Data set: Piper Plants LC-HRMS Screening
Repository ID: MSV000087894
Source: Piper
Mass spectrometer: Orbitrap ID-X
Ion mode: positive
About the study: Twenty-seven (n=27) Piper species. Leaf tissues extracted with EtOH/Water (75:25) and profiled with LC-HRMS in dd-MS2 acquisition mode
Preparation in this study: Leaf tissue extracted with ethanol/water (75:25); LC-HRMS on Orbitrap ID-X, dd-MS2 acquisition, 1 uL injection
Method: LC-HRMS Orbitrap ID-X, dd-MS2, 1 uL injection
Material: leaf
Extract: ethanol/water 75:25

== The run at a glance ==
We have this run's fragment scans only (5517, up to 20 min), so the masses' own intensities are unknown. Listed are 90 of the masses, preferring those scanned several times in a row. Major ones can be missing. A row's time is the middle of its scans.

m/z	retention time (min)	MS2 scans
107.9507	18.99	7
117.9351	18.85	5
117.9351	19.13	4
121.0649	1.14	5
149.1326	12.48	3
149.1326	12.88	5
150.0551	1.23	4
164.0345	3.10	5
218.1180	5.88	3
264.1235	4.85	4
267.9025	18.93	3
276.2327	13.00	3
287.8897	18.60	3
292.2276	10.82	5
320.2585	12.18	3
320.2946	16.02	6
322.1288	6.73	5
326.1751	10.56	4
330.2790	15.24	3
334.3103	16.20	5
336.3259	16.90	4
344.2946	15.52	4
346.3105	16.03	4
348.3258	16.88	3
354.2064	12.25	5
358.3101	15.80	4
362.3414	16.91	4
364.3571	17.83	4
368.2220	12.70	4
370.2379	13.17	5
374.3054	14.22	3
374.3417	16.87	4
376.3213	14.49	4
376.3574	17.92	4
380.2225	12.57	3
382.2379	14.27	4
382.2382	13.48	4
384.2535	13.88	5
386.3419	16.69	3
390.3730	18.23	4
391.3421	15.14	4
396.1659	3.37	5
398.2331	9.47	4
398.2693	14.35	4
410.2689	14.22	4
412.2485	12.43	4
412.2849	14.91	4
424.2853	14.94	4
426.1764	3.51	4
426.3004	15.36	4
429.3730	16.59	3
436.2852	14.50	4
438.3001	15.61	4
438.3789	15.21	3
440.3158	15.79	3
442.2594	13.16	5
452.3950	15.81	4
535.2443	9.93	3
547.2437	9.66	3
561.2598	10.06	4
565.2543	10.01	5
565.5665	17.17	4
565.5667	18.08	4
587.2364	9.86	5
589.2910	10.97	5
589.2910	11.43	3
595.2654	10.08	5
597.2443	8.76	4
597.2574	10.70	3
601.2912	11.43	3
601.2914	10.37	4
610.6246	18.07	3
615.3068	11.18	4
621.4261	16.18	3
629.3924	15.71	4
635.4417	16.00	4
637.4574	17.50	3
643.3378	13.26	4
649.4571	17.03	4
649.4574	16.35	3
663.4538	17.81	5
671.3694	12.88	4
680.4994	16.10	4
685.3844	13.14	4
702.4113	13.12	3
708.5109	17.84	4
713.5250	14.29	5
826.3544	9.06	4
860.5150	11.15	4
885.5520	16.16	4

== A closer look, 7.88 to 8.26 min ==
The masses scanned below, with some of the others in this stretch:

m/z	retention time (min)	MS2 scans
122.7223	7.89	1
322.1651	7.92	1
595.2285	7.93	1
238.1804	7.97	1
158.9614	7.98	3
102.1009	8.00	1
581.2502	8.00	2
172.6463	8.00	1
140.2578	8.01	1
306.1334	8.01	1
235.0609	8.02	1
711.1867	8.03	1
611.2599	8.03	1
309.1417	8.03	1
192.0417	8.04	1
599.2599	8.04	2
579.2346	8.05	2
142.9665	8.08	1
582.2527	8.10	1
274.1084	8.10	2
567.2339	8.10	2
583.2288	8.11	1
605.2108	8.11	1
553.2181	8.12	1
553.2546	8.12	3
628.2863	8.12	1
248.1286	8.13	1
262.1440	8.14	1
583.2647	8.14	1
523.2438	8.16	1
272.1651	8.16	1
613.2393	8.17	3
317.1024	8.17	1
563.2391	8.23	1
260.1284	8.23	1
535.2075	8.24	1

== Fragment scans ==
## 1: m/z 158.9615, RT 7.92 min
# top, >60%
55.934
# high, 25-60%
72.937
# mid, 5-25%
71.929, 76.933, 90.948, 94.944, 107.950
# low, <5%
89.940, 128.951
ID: Likely salt cluster ion. Confidence 0.80.

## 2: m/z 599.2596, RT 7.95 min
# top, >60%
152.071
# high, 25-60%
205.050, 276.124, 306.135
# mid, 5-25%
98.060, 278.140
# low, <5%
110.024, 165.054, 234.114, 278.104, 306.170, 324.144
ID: Ion formula probably C31H39N2O10+. This ion alone may not settle the call. Confidence 0.64.
Annotated peaks:
- 324.144 = C16H22NO6+
- 306.170 = C17H24NO4+
- 306.135 = C16H20NO5+
- 205.050 = C11H9O4+
- 152.071 = C8H10NO2+
- 110.024 = C5H4NO2+
- 98.060 = C5H8NO+

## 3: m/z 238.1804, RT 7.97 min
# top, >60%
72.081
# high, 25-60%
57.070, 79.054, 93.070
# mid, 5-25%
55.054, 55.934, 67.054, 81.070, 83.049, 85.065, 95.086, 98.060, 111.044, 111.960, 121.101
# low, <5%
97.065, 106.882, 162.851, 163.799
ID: The ion is C14H24NO2+. Confidence 0.99.
Annotated peaks:
- 121.101 = C9H13+
- 111.044 = C6H7O2+
- 98.060 = C5H8NO+
- 97.065 = C6H9O+
- 95.086 = C7H11+
- 93.070 = C7H9+
- 85.065 = C5H9O+
- 83.049 = C5H7O+
- 81.070 = C6H9+
- 79.054 = C6H7+
- 72.081 = C4H10N+
- 67.054 = C5H7+
- 57.070 = C4H9+
- 55.054 = C4H7+

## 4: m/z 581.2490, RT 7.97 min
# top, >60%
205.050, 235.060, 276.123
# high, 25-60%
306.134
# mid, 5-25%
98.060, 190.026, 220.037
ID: Tentatively COc1cc2c(cc1C1C(C(=O)N3CCCC3)C(c3cc4c(c(OC)c3OC)OCO4)C1C(=O)N1CCCC1)OCO2 or a related isomer (C31H36N2O9, [M+H]+). Confidence 0.52.
Annotated peaks:
- 306.134 = C16H20NO5+
- 276.123 = C15H18NO4+
- 235.060 = C12H11O5+
- 205.050 = C11H9O4+
- 98.060 = C5H8NO+
Chance of each structure for C31H36N2O9 [M+H]+:
- COc1cc2c(cc1C1C(C(=O)N3CCCC3)C(c3cc4c(c(OC)c3OC)OCO4)C1C(=O)N1CCCC1)OCO2 0.30
- other 0.70

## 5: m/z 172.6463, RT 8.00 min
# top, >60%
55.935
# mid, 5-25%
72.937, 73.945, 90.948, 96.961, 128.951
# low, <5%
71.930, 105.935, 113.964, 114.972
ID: Likely inorganic or metal-containing ion. Confidence 0.65.

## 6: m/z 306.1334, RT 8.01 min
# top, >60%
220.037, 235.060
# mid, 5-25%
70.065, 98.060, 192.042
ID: The ion is C16H20NO5+. Confidence 1.00.
Annotated peaks:
- 235.060 = C12H11O5+ (C4H9N lost)
- 220.037 = C11H8O5+•
- 98.060 = C5H8NO+
- 70.065 = C4H8N+

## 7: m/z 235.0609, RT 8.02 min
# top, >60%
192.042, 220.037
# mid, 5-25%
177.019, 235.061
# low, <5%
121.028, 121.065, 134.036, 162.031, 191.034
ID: Likely formula C12H10O5 ([M+H]+, ion C12H11O5+). Confidence 0.84.
Annotated peaks:
- 235.061 = C12H11O5+ precursor
- 220.037 = C11H8O5+•
- 192.042 = C10H8O4+•
- 177.019 = C9H5O4+ (C3H6O lost)

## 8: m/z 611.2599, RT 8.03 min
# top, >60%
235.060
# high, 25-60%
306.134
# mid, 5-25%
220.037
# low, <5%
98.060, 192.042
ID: Likely formula C16H19NO5 ([2M+H]+, ion C32H39N2O10+). This ion alone may not settle the call. Confidence 0.87.
Annotated peaks:
- 306.134 = C16H20NO5+
- 235.060 = C12H11O5+
- 220.037 = C11H8O5+•

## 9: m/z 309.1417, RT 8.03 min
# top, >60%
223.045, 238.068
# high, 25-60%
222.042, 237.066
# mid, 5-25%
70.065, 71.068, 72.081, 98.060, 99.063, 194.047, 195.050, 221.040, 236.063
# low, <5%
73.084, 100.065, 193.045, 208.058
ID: Small ions: 98.060 C5H8NO+, 72.081 C4H10N+, 70.065 C4H8N+.

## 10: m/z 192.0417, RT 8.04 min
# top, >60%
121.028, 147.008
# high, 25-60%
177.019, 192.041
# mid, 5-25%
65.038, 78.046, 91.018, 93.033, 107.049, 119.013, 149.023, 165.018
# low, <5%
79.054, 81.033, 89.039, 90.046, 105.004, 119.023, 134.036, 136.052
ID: Likely calcium adduct ion: CaC4H12N2O4+. Confidence 0.66.

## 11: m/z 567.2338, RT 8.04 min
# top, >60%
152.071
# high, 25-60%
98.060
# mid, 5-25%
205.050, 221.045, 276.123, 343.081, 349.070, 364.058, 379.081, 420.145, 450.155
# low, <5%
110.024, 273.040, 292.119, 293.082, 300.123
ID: Small ions: 152.071 C8H10NO2+, 98.060 C5H8NO+. Formula candidates: C30H35N2O9+, score 0.27.

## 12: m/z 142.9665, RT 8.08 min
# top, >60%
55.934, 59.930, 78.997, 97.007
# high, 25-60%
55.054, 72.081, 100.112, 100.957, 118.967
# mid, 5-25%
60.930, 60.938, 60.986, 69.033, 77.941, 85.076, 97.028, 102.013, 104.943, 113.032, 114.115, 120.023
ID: Neutral losses: C2H2O to 100.957.

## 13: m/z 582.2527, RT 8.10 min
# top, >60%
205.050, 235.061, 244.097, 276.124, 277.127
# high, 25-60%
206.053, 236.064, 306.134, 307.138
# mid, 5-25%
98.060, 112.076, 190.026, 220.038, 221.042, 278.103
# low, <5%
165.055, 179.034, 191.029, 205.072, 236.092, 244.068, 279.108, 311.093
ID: Tentatively COc1cc2c(cc1C1C(C(=O)N3CCCC3)C(c3cc4c(c(OC)c3OC)OCO4)C1C(=O)N1CCCC1)OCO2 or a related isomer (C31H36N2O9, [M+H]+). Confidence 0.51. Class: Benzodioxoles. What was isolated is the M+1 isotope of that ion.

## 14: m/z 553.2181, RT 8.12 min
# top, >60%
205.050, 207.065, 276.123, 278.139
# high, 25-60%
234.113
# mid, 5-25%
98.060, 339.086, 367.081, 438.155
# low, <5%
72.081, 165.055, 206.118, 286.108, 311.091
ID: Ion formula probably C29H33N2O9+. This ion alone may not settle the call. Confidence 0.57.
Annotated peaks:
- 438.155 = C24H24NO7+
- 367.081 = C20H15O7+
- 339.086 = C19H15O6+
- 278.139 = C15H20NO4+
- 276.123 = C15H18NO4+
- 234.113 = C13H16NO3+
- 207.065 = C11H11O4+
- 206.118 = C12H16NO2+
- 205.050 = C11H9O4+
- 165.055 = C9H9O3+
- 98.060 = C5H8NO+

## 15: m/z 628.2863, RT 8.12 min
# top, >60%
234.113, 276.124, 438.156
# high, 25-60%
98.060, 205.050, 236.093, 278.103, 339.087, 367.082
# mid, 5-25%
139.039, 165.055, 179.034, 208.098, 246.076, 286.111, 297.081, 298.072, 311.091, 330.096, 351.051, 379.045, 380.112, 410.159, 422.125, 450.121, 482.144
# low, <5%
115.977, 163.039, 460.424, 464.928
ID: Small ions: 139.039 C7H7O3+, 98.060 C5H8NO+.

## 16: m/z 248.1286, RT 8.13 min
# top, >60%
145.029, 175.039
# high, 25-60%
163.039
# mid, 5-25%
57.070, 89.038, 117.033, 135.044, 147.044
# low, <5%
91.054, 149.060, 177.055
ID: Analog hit: Ilepcimide | O=C(C=Cc1ccc2c(c1)OCO2)N1CCCCC1 | [M+H]+ | delta -12.0000 | -C. Ion C14H18NO3+, neutral C14H17NO3.
Annotated peaks:
- 175.039 = C10H7O3+ (C4H11N lost)
- 163.039 = C9H7O3+ (C5H11N lost)
- 147.044 = C9H7O2+
- 145.029 = C9H5O2+
- 135.044 = C8H7O2+
- 117.033 = C8H5O+
- 89.038 = C7H5+
- 57.070 = C4H9+

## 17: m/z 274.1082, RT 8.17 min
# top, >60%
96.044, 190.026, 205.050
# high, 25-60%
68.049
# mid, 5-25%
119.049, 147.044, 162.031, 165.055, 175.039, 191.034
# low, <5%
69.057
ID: Likely formula C15H15NO4 ([M+H]+, ion C15H16NO4+). Confidence 0.96. Class: Benzodioxoles.
Annotated peaks:
- 205.050 = C11H9O4+ (C4H7N lost)
- 191.034 = C10H7O4+ (C5H9N lost)
- 190.026 = C10H6O4+•
- 175.039 = C10H7O3+ (C5H9NO lost)
- 165.055 = C9H9O3+
- 162.031 = C9H6O3+•
- 147.044 = C9H7O2+
- 119.049 = C8H7O+
- 96.044 = C5H6NO+
- 68.049 = C4H6N+
Chance of each structure for C15H15NO4 [M+H]+:
- COc1cc2c(cc1C=CC(=O)N1C=CCC1)OCO2 (in silico) 0.20
- other 0.80

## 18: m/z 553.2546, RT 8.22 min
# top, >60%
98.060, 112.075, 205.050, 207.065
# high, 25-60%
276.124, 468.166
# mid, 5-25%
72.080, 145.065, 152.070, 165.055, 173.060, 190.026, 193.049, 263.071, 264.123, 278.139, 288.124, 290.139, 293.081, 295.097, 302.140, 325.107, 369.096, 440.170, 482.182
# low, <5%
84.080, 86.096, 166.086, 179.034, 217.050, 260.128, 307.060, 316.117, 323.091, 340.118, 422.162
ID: Likely formula C30H36N2O8 ([M+H]+, ion C30H37N2O8+). Confidence 0.78.
Annotated peaks:
- 482.182 = C26H28NO8+ (C4H9N lost)
- 468.166 = C25H26NO8+ (C5H11N lost)
- 440.170 = C24H26NO7+
- 369.096 = C20H17O7+
- 325.107 = C19H17O5+
- 323.091 = C19H15O5+
- 302.140 = C17H20NO4+
- 295.097 = C18H15O4+
- 293.081 = C18H13O4+
- 290.139 = C16H20NO4+
- 288.124 = C19H16N2O+•
- 278.139 = C15H20NO4+
- 276.124 = C15H18NO4+
- 264.123 = C14H18NO4+
- 263.071 = C17H11O3+
- 217.050 = C12H9O4+
- 207.065 = C11H11O4+
- 205.050 = C11H9O4+
- 193.049 = C10H9O4+
- 179.034 = C9H7O4+
- 173.060 = C11H9O2+
- 166.086 = C9H12NO2+
- 165.055 = C9H9O3+
- 152.070 = C8H10NO2+
- 145.065 = C10H9O+
- 112.075 = C6H10NO+
- 98.060 = C5H8NO+
- 86.096 = C5H12N+
- 84.080 = C5H10N+
- 72.080 = C4H10N+

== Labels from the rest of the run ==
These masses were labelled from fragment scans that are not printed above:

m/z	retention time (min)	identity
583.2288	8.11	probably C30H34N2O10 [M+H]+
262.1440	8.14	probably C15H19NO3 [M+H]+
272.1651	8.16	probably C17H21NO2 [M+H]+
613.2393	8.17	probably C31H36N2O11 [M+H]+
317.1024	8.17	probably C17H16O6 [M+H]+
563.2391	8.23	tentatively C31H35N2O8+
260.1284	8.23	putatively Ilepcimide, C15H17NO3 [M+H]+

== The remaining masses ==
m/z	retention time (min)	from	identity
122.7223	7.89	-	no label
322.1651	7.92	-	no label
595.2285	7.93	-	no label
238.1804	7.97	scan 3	C14H24NO2+
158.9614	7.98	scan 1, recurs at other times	probably a salt cluster ion (perhaps background, or a peak's tail)
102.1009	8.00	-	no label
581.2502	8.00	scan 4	tentatively COc1cc2c(cc1C1C(C(=O)N3CCCC3)C(c3cc4c(c(OC)c3OC)OCO4)C1C(=O)N1CCCC1)OCO2 or an isomer, C31H36N2O9 [M+H]+
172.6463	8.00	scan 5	probably an inorganic or metal-containing ion
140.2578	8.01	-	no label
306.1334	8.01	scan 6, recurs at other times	C16H20NO5+ (perhaps background, or a peak's tail)
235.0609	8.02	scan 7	probably C12H10O5 [M+H]+
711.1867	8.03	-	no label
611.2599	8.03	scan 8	probably C16H19NO5 [2M+H]+
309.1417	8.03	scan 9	no label
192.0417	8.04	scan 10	probably a calcium adduct ion
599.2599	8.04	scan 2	tentatively C31H39N2O10+
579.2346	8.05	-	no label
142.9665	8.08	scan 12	no label
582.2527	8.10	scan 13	perhaps an isotope peak of C31H37N2O9+
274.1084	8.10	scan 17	probably C15H15NO4 [M+H]+
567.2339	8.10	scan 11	no label
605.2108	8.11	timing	probably [M+Na]+ of the molecule that gives 583.2288 (C30H34N2O10)
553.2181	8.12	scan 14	tentatively C29H33N2O9+
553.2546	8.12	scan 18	probably C30H36N2O8 [M+H]+
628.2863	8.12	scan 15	no label
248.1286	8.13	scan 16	probably C14H17NO3 [M+H]+
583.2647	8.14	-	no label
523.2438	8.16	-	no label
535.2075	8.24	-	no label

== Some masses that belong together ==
- At 8.11 min, 2 masses probably come from one molecule, C30H34N2O10: 583.2288 [M+H]+ and 605.2108 [M+Na]+.